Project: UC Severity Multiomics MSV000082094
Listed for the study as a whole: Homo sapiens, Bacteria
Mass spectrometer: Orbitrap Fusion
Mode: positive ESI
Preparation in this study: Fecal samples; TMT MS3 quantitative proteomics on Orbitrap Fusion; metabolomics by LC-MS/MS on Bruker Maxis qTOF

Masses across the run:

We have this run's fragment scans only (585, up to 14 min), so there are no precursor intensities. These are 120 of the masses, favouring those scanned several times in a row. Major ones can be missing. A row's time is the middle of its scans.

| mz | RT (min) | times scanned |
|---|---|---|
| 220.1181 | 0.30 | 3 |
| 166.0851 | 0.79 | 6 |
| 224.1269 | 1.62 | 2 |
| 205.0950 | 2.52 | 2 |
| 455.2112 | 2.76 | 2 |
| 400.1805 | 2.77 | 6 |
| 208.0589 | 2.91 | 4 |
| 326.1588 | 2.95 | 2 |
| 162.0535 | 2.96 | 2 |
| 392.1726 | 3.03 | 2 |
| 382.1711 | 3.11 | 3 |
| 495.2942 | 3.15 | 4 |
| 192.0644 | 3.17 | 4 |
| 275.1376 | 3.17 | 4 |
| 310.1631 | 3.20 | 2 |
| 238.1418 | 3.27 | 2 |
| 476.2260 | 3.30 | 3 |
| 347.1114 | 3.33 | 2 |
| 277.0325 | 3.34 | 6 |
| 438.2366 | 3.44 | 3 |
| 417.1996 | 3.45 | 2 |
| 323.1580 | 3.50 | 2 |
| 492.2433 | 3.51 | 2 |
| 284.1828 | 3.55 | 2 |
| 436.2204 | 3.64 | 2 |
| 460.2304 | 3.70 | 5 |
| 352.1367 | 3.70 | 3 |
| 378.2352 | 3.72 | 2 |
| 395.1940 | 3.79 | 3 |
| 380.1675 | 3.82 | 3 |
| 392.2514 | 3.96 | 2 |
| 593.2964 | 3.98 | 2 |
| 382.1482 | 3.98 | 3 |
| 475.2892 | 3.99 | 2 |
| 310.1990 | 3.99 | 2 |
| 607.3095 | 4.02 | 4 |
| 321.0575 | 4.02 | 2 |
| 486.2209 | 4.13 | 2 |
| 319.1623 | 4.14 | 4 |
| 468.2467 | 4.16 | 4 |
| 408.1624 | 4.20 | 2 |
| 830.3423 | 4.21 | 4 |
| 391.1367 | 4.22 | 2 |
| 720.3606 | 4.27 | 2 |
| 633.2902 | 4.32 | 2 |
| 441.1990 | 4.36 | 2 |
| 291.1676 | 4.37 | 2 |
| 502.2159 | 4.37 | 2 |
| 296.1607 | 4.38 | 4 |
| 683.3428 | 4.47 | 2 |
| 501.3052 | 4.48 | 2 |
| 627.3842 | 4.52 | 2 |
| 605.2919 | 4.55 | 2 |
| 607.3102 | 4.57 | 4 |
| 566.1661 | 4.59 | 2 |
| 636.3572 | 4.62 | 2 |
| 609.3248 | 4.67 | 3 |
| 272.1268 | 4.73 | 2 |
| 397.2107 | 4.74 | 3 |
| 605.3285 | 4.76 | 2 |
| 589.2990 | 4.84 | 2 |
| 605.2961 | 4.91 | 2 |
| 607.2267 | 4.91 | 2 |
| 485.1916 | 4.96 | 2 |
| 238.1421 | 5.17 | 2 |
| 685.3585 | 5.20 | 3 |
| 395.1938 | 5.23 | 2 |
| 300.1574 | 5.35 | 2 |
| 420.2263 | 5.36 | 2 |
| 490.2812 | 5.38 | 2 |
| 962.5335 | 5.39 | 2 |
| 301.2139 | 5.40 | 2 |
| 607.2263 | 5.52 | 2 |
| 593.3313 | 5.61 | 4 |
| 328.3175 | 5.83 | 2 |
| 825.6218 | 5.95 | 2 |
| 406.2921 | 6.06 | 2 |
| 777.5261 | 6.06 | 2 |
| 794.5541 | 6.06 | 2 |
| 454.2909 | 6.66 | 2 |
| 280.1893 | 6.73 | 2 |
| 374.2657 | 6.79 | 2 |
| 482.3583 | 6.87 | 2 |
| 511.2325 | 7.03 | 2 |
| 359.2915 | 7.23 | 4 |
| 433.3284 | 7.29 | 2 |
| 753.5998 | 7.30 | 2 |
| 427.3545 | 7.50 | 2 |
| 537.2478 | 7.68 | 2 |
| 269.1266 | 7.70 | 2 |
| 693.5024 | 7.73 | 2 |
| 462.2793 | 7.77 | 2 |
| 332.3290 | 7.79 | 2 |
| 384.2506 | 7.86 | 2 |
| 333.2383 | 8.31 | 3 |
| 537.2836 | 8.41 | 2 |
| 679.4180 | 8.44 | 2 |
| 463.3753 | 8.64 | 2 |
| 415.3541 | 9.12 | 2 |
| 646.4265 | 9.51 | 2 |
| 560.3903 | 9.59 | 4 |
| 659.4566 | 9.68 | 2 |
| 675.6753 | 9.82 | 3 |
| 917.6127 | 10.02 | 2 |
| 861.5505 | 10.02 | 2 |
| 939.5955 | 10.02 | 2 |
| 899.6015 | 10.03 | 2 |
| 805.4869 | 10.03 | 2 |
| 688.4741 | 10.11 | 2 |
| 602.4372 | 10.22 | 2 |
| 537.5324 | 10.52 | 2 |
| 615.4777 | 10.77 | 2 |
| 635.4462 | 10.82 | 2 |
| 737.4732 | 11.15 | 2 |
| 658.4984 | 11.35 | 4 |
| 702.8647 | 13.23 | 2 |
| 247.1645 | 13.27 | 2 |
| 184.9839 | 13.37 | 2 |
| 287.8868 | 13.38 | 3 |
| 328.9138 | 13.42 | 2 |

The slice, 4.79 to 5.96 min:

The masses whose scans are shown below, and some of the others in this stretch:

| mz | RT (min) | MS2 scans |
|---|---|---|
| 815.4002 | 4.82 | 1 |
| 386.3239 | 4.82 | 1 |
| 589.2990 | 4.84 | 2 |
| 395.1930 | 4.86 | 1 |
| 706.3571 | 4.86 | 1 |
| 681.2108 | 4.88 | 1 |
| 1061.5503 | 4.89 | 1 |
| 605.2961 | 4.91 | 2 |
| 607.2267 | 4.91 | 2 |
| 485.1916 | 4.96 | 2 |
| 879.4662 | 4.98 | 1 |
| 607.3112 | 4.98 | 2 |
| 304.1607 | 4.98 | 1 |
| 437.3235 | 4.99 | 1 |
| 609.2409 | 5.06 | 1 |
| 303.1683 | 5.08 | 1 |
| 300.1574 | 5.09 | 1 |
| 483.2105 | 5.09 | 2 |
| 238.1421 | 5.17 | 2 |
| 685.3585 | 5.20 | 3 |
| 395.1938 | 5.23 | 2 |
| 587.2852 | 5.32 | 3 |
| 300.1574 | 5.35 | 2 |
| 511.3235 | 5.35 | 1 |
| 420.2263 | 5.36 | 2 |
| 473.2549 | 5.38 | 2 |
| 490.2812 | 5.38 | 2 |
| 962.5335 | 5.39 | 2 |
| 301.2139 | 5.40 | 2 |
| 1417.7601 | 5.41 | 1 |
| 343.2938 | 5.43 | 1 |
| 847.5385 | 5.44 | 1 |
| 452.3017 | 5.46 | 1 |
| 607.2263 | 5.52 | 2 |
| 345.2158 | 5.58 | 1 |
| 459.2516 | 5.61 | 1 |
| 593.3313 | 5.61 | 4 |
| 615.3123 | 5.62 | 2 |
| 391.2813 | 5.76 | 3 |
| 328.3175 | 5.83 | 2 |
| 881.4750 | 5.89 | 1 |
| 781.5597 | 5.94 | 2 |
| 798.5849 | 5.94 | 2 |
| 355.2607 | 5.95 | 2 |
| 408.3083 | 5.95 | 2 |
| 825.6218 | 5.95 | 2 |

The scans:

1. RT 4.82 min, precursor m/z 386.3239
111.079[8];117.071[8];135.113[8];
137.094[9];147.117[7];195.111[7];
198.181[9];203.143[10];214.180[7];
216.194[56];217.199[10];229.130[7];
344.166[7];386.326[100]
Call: Best ion formula, uncertain: C22H44NO4+.

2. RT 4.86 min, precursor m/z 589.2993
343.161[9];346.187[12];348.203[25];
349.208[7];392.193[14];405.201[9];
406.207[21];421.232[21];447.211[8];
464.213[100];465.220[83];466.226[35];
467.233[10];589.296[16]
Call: Likely formula C33H40N4O6 ([M+H]+, ion C33H41N4O6+). Class: Tetrapyrroles and derivatives.
Chance of each structure for C33H40N4O6 [M+H]+: CC=C1C(=CC2=NC(=Cc3[nH]c(CC4NC(=O)C(CC)=C4C)c(C)c3CCC(=O)O)C(CCC(=O)O)=C2C)NC(=O)C1C (in silico), p=0.13; something else, p=0.87
Peaks: 343.161: C14H23N4O6+; 346.187: C19H26N2O4+•; 392.193: C23H26N3O3+ (C10H15NO3 lost); 405.201: C21H29N2O6+ (C12H12N2 lost); 421.232: C22H33N2O6+ (C11H8N2 lost); 447.211: C28H31O5+ (C5H10N4O lost); 464.213: C26H30N3O5+ (C7H11NO lost); 467.233: C30H31N2O3+ (C3H10N2O3 lost); 589.296: C33H41N4O6+ precursor

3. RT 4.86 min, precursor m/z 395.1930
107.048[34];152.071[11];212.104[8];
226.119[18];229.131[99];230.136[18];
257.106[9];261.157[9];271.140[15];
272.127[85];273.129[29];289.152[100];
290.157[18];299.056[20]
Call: Likely formula C23H26N2O4 ([M+H]+, ion C23H27N2O4+).
Peaks: 107.048: C7H7O+; 152.071: C8H10NO2+; 212.104: C14H14NO+ (C9H13NO3 lost); 226.119: C12H18O4+•; 229.131: C14H17N2O+ (C9H10O3 lost); 261.157: C15H21N2O2+ (C8H6O2 lost); 272.127: C16H18NO3+ (C7H9NO lost); 289.152: C16H21N2O3+ (C7H6O lost)

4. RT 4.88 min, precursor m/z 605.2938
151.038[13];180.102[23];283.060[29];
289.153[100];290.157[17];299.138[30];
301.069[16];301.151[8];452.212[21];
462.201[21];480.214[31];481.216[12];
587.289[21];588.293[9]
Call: Likely formula C33H40N4O7 ([M+H]+, ion C33H41N4O7+). Class: Tetrapyrroles and derivatives.
Peaks: 151.038: C8H7O3+; 180.102: C10H14NO2+; 289.153: C16H21N2O3+; 299.138: C17H19N2O3+; 301.151: C17H21N2O3+; 480.214: C31H30NO4+

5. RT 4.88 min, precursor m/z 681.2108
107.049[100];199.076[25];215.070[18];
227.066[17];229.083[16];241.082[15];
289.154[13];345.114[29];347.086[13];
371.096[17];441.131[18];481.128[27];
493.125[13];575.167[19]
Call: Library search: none. Formula: undetermined. Fragments with one fitting formula: 107.049 C7H7O+.

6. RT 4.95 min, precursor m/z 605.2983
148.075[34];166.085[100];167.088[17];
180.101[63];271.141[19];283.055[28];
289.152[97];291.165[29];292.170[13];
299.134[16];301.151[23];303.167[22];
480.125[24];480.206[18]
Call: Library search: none. Formula: undetermined.

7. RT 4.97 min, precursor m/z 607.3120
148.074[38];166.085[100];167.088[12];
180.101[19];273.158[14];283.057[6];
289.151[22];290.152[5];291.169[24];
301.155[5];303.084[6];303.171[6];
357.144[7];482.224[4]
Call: Best ion formula, uncertain: C33H43N4O7+. Class: Tetrapyrroles and derivatives.
Peaks: 166.085: C9H12NO2+; 180.101: C10H14NO2+; 273.158: C16H21N2O2+; 291.169: C16H23N2O3+; 301.155: C17H21N2O3+; 357.144: C19H21N2O5+; 482.224: C26H32N3O6+ (C7H11NO lost)

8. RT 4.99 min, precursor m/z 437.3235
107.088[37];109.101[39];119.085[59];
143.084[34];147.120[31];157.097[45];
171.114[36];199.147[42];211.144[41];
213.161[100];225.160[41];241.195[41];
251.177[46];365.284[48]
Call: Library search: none. Formula: undetermined. Fragments with one fitting formula: 119.085 C9H11+, 109.101 C8H13+.

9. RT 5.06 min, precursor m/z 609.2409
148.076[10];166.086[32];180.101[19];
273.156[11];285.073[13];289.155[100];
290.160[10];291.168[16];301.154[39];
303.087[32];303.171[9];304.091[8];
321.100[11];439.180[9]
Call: Formula C33H34F2N2O7 ([M+H]+), rings plus double bonds: 17. No structure assigned.
Peaks: 148.076: C6H11FNO2+; 291.168: C16H23N2O3+; 303.087: C13H16FO7+

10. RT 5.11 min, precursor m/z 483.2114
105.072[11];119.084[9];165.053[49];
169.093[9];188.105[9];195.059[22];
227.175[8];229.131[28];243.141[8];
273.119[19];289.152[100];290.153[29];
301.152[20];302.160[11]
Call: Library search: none. Formula: undetermined. Fragments with one fitting formula: 119.084 C9H11+.

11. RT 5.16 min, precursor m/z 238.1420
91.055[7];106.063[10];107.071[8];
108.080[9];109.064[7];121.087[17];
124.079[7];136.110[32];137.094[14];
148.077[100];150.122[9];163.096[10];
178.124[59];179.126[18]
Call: Ion formula C13H20NO3+; adduct and structure open. This scan alone may not settle the call.

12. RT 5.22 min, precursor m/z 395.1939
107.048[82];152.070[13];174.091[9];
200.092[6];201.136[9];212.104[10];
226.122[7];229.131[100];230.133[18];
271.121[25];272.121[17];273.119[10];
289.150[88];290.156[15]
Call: Likely formula C23H26N2O4 ([M+H]+, ion C23H27N2O4+).
Peaks: 107.048: C7H7O+; 152.070: C8H10NO2+; 174.091: C11H12NO+; 200.092: C9H14NO4+ (C14H13N lost); 212.104: C11H16O4+•; 226.122: C15H16NO+ (C8H11NO3 lost); 229.131: C14H17N2O+ (C9H10O3 lost)

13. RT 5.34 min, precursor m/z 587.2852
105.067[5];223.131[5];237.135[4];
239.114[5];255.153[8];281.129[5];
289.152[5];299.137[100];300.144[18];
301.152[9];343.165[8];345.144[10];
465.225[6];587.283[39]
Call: Best ion formula, uncertain: C33H39N4O6+. Class: Tetrapyrroles and derivatives.
Peaks: 223.131: C13H19O3+; 255.153: C9H23N2O6+; 281.129: C22H17+; 289.152: C16H21N2O3+; 299.137: C17H19N2O3+; 300.144: C14H22NO6+; 301.152: C17H21N2O3+; 343.165: C19H23N2O4+; 345.144: C18H21N2O5+; 587.283: C33H39N4O6+ precursor

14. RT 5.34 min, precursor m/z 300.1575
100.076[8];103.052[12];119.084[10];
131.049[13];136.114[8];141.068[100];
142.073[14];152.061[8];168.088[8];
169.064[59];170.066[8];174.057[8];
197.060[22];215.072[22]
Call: Ion formula C18H22NO3+; adduct and structure open.
Peaks: 119.084: C9H11+ (C9H11NO3 lost); 131.049: C9H7O+ (C9H15NO2 lost); 141.068: C11H9+ (C7H13NO3 lost); 169.064: C12H9O+ (C6H13NO2 lost); 197.060: C13H9O2+ (C5H13NO lost)

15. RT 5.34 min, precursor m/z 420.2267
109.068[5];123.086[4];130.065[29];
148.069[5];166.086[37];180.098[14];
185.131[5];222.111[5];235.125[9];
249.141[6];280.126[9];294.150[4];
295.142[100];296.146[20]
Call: Best ion formula, uncertain: C25H30N3O3+.
Peaks: 130.065: C9H8N+; 166.086: C9H12NO2+; 185.131: C14H17+; 222.111: C12H16NO3+ (C13H14N2 lost); 295.142: C18H19N2O2+ (C7H11NO lost)

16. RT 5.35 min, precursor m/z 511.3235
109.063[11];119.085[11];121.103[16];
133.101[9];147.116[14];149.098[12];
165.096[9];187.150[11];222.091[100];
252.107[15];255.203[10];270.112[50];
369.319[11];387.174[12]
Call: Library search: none. Formula: undetermined. Fragments with one fitting formula: 147.116 C11H15+, 133.101 C10H13+, 119.085 C9H11+.

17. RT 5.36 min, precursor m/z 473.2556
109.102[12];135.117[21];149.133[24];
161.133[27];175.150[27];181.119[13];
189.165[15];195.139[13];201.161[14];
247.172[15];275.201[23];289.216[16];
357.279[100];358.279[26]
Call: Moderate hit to Ursodeoxycholic acid 3-sulfate, CC(CCC(=O)O)C1CCC2C3C(O)CC4CC(OS(=O)(=O)O)CCC4(C)C3CCC12C; C24H40O7S as [M+H]+. The formula is firmer than the structure. (Steroids and steroid derivatives).
Peaks: 135.117: C10H15+; 149.133: C11H17+; 175.150: C10H23S+; 247.172: C13H27O2S+; 275.201: C15H31O2S+ (C9H10O5 lost); 289.216: C19H29O2+ (C5H12O5S lost); 357.279: C21H41O2S+ (C3O5 lost)

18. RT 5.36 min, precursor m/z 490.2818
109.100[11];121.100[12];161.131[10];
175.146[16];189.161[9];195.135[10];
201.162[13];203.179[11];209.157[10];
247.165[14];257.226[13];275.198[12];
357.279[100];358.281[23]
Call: Comes out with scan 17, and the two masses fit one molecule, C24H40O7S, as [M+H]+ there and [M+NH4]+ here. Going by this scan only: [M+NH4]+ of C24H40O7S; probably CC(CCC(=O)O)C1CCC2C3CCC4CC(OS(=O)(=O)O)CCC4(C)C3CC(O)C12C or a near isomer. Class: Steroids and steroid derivatives.
Chance of each structure for C24H40O7S [M+NH4]+: CC(CCC(=O)O)C1CCC2C3CCC4CC(OS(=O)(=O)O)CCC4(C)C3CC(O)C12C, p=0.12; Ursodeoxycholic acid 3-sulfate, CC(CCC(=O)O)C1CCC2C3C(O)CC4CC(OS(=O)(=O)O)CCC4(C)C3CCC12C, p=0.09; deoxycholic acid 12-sulfate, CC(CCC(=O)O)C1CCC2C3CCC4CC(O)CCC4(C)C3CC(OS(=O)(=O)O)C12C, p=0.07; Chenodeoxycholic acid sulfate, CC(CCC(=O)O)C1CCC2C3C(OS(=O)(=O)O)CC4CC(O)CCC4(C)C3CCC12C, p=0.05; something else, p=0.67
Peaks: 109.100: C8H13+; 121.100: C9H13+; 161.131: C12H17+; 175.146: C13H19+; 201.162: C15H21+; 203.179: C15H23+; 257.226: C19H29+; 275.198: C18H27O2+; 357.279: C21H41O2S+ (C3H3NO5 lost)

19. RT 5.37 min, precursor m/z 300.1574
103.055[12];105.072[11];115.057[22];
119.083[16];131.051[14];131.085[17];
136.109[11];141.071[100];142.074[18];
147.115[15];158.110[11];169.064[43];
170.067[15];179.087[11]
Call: Ion formula C18H22NO3+; adduct and structure open. This scan alone may not settle the call.

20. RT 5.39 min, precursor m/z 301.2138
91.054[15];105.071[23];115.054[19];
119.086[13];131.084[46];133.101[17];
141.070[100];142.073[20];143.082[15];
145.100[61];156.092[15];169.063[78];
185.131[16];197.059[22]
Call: Ion formula C20H29O2+; adduct and structure open.
Chance of each structure for C20H28O2 [M+H]+: Etynodiol, C#CC1(O)CCC2C3CCC4=CC(O)CCC4C3CCC21C, p=0.23; C=C1C=CC(=C(C)C)C(OC(=O)C(C)=CC)CC(C)=CCC1, p=0.04; something else, p=0.73
Peaks: 91.054: C7H7+; 115.054: C9H7+ (C11H22O2 lost); 131.084: C10H11+ (C10H18O2 lost); 133.101: C10H13+ (C10H16O2 lost); 141.070: C11H9+ (C9H20O2 lost); 145.100: C11H13+ (C9H16O2 lost); 156.092: C12H12+•; 185.131: C14H17+ (C6H12O2 lost)

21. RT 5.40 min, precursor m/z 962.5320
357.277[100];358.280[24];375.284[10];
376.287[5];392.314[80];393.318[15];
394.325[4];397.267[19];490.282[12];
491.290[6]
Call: Elutes with scan 18, and the two masses fit one molecule, C24H40O7S, as [M+NH4]+ there and [2M+NH4]+ here. Tentatively CC(CCC(=O)O)C1CCC2C3CCC4CC(OS(=O)(=O)O)CCC4(C)C3CC(O)C12C or a related isomer (C24H40O7S, [2M+NH4]+). Another ion of the same compound would help confirm this.
Peaks: 357.277: C24H37O2+; 392.314: C24H42NO3+; 491.290: C35H39O2+

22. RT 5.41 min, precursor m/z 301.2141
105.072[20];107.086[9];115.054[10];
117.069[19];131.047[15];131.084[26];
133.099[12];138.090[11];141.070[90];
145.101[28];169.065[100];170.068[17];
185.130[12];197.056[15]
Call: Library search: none. Formula: undetermined. Fragments with one fitting formula: 145.101 C11H13+, 141.070 C11H9+, 117.069 C9H9+.

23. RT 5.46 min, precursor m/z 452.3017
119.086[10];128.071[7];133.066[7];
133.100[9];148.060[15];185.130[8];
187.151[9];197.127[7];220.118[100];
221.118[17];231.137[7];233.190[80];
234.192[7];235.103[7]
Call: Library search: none. Formula: undetermined. Fragments with one fitting formula: 133.100 C10H13+.

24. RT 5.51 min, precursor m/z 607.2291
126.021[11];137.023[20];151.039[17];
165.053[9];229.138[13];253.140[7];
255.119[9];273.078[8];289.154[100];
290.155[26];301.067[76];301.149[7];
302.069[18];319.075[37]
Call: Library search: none. Formula: undetermined.

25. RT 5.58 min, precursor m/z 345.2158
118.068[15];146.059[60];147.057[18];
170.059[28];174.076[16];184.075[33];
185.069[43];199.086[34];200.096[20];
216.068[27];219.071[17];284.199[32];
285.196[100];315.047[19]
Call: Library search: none. Formula: undetermined. Precursor loses C2H4O2 to 285.196.

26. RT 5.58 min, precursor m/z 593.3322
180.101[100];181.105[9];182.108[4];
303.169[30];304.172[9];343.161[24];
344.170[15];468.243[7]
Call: [M+H]+ of C33H44N4O6; best candidate, uncertain: Urobilinogen, CCC1=C(C)C(Cc2[nH]c(Cc3[nH]c(CC4NC(=O)C(C)=C4CC)c(C)c3CCC(=O)O)c(CCC(=O)O)c2C)NC1=O. Class: Tetrapyrroles and derivatives.
Chance of each structure for C33H44N4O6 [M+H]+: Urobilinogen, CCC1=C(C)C(Cc2[nH]c(Cc3[nH]c(CC4NC(=O)C(C)=C4CC)c(C)c3CCC(=O)O)c(CCC(=O)O)c2C)NC1=O, p=0.62; CCC1=C(C)C(Cc2[nH]c(Cc3[nH]c(CC4NC(=O)C(CC)=C4C)c(C)c3CCC(=O)O)c(CCC(=O)O)c2C)NC1=O, p=0.06; something else, p=0.32
Peaks: 180.101: C10H14NO2+; 303.169: C17H23N2O3+; 344.170: C19H24N2O4+•

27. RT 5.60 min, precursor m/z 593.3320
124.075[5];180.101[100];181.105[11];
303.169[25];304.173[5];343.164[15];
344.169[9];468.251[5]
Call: [M+H]+ of C33H44N4O6; best candidate, uncertain: Urobilinogen, CCC1=C(C)C(Cc2[nH]c(Cc3[nH]c(CC4NC(=O)C(C)=C4CC)c(C)c3CCC(=O)O)c(CCC(=O)O)c2C)NC1=O. Class: Tetrapyrroles and derivatives.
Chance of each structure for C33H44N4O6 [M+H]+: Urobilinogen, CCC1=C(C)C(Cc2[nH]c(Cc3[nH]c(CC4NC(=O)C(C)=C4CC)c(C)c3CCC(=O)O)c(CCC(=O)O)c2C)NC1=O, p=0.65; CCC1=C(C)C(Cc2[nH]c(Cc3[nH]c(CC4NC(=O)C(CC)=C4C)c(C)c3CCC(=O)O)c(CCC(=O)O)c2C)NC1=O, p=0.06; something else, p=0.29
Peaks: 124.075: C7H10NO+; 180.101: C10H14NO2+; 303.169: C17H23N2O3+; 343.164: C19H23N2O4+; 468.251: C31H34NO3+

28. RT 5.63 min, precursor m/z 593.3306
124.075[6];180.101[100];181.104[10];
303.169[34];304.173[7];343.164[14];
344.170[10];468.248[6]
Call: [M+H]+ of C33H44N4O6; best candidate, uncertain: Urobilinogen, CCC1=C(C)C(Cc2[nH]c(Cc3[nH]c(CC4NC(=O)C(C)=C4CC)c(C)c3CCC(=O)O)c(CCC(=O)O)c2C)NC1=O. Class: Tetrapyrroles and derivatives.
Chance of each structure for C33H44N4O6 [M+H]+: Urobilinogen, CCC1=C(C)C(Cc2[nH]c(Cc3[nH]c(CC4NC(=O)C(C)=C4CC)c(C)c3CCC(=O)O)c(CCC(=O)O)c2C)NC1=O, p=0.69; CCC1=C(C)C(Cc2[nH]c(Cc3[nH]c(CC4NC(=O)C(CC)=C4C)c(C)c3CCC(=O)O)c(CCC(=O)O)c2C)NC1=O, p=0.06; something else, p=0.25
Peaks: 124.075: C7H10NO+; 180.101: C10H14NO2+; 303.169: C17H23N2O3+; 343.164: C19H23N2O4+

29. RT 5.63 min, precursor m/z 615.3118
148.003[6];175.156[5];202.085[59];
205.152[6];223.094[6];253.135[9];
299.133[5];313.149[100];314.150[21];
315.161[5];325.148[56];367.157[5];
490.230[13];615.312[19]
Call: Appears at about the same time as scan 26, and the two masses fit one molecule, C33H44N4O6, as [M+H]+ there and [M+Na]+ here. [M+Na]+ of C33H44N4O6; best candidate, uncertain: Urobilinogen, CCC1=C(C)C(Cc2[nH]c(Cc3[nH]c(CC4NC(=O)C(C)=C4CC)c(C)c3CCC(=O)O)c(CCC(=O)O)c2C)NC1=O. Class: Tetrapyrroles and derivatives.
Chance of each structure for C33H44N4O6 [M+Na]+: Urobilinogen, CCC1=C(C)C(Cc2[nH]c(Cc3[nH]c(CC4NC(=O)C(C)=C4CC)c(C)c3CCC(=O)O)c(CCC(=O)O)c2C)NC1=O, p=0.53; CCC1=C(C)C(Cc2[nH]c(Cc3[nH]c(CC4NC(=O)C(CC)=C4C)c(C)c3CCC(=O)O)c(CCC(=O)O)c2C)NC1=O, p=0.16; something else, p=0.31
Peaks: 202.085: C12H12NO2+; 205.152: C9H21N2O3+; 615.312: C33H44N4NaO6+ precursor

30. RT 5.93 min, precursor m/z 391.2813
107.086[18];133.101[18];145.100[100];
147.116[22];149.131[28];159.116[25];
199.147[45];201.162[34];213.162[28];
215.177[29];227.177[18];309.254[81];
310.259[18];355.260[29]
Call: [M+H]+, C24H38O4, CC(CCC(=O)O)C1CCC2C3CCC4CC(O)CCC4(C)C3CC(=O)C12C, 12-Ketolithocholic acid [level 2] Regioisomers cannot be ruled out by MS2. Belongs to Lipids and lipid-like molecules / Steroids and steroid derivatives.
Peaks: 107.086: C8H11+; 133.101: C10H13+; 145.100: C11H13+; 147.116: C11H15+; 149.131: C11H17+; 159.116: C12H15+; 199.147: C15H19+ (C9H20O4 lost); 201.162: C15H21+ (C9H18O4 lost); 213.162: C16H21+ (C8H18O4 lost); 215.177: C16H23+ (C8H16O4 lost); 227.177: C17H23+ (C7H16O4 lost); 309.254: C23H33+; 355.260: C24H35O2+ (2 H2O lost)

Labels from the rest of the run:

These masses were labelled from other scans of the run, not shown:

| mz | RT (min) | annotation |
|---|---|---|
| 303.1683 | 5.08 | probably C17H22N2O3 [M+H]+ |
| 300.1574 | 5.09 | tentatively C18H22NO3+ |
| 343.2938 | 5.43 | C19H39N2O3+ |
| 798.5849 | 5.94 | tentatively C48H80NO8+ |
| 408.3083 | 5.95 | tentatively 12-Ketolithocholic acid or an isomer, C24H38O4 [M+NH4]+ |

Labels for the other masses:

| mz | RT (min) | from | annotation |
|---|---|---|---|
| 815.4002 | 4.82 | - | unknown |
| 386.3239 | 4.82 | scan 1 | tentatively C22H44NO4+ |
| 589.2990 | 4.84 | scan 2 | probably C33H40N4O6 [M+H]+ |
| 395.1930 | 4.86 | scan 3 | probably C23H26N2O4 [M+H]+ |
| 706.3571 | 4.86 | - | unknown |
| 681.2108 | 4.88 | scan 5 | unknown |
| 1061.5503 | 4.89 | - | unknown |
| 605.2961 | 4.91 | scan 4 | probably C33H40N4O7 [M+H]+ |
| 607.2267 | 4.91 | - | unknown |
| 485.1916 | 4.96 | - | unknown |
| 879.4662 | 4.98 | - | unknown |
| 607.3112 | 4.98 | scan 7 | tentatively C33H43N4O7+ |
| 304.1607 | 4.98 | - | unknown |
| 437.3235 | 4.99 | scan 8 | unknown |
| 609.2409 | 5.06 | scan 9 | probably C33H34F2N2O7 [M+H]+ |
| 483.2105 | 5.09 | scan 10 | unknown |
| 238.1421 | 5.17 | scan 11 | probably C13H20NO3+ |
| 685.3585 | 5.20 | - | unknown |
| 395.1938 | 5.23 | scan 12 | probably C23H26N2O4 [M+H]+ |
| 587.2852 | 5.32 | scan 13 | tentatively C33H39N4O6+ |
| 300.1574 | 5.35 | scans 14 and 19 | C18H22NO3+ |
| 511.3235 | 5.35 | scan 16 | unknown |
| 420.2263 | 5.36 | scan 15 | tentatively C25H30N3O3+ |
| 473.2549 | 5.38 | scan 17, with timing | tentatively Ursodeoxycholic acid 3-sulfate or an isomer, C24H40O7S [M+H]+, though it may just be [M+H]+ of the molecule that gives 490.2812 (C24H40O7S) |
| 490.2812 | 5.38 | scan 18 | likely CC(CCC(=O)O)C1CCC2C3CCC4CC(OS(=O)(=O)O)CCC4(C)C3CC(O)C12C or an isomer, C24H40O7S [M+NH4]+ |
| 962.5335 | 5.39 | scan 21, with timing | probably [2M+NH4]+ of the molecule that gives 490.2812 (C24H40O7S) |
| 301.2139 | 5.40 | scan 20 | C20H29O2+ |
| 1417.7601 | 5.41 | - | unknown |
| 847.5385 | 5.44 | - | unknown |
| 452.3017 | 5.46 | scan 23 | unknown |
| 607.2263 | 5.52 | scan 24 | unknown |
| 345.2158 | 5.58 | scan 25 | unknown |
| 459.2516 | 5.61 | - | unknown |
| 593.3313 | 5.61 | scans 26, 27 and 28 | tentatively Urobilinogen, C33H44N4O6 [M+H]+ |
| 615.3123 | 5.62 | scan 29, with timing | probably [M+Na]+ of the molecule that gives 593.3313 (tentatively Urobilinogen) |
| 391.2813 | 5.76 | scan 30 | putatively 12-Ketolithocholic acid, C24H38O4 [M+H]+ |
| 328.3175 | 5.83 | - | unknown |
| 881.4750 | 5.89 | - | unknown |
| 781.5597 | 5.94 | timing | probably [2M+H]+ of the molecule that gives 408.3083 (tentatively 12-Ketolithocholic acid or an isomer) |
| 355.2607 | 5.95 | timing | probably [M+H-2H2O]+ of the molecule that gives 408.3083 (tentatively 12-Ketolithocholic acid or an isomer) |
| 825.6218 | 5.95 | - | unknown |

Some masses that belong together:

- At 5.38 min, 2 masses probably come from one molecule, likely CC(CCC(=O)O)C1CCC2C3CCC4CC(OS(=O)(=O)O)CCC4(C)C3CC(O)C12C or an isomer (C24H40O7S): 490.2812 [M+NH4]+ and 962.5335 [2M+NH4]+.
- At 5.61 min, 2 masses probably come from one molecule, tentatively Urobilinogen (C33H44N4O6): 593.3313 [M+H]+ and 615.3123 [M+Na]+.
- At 5.95 min, 3 masses probably come from one molecule, tentatively 12-Ketolithocholic acid or an isomer (C24H38O4): 408.3083 [M+NH4]+, 355.2607 [M+H-2H2O]+ and 781.5597 [2M+H]+.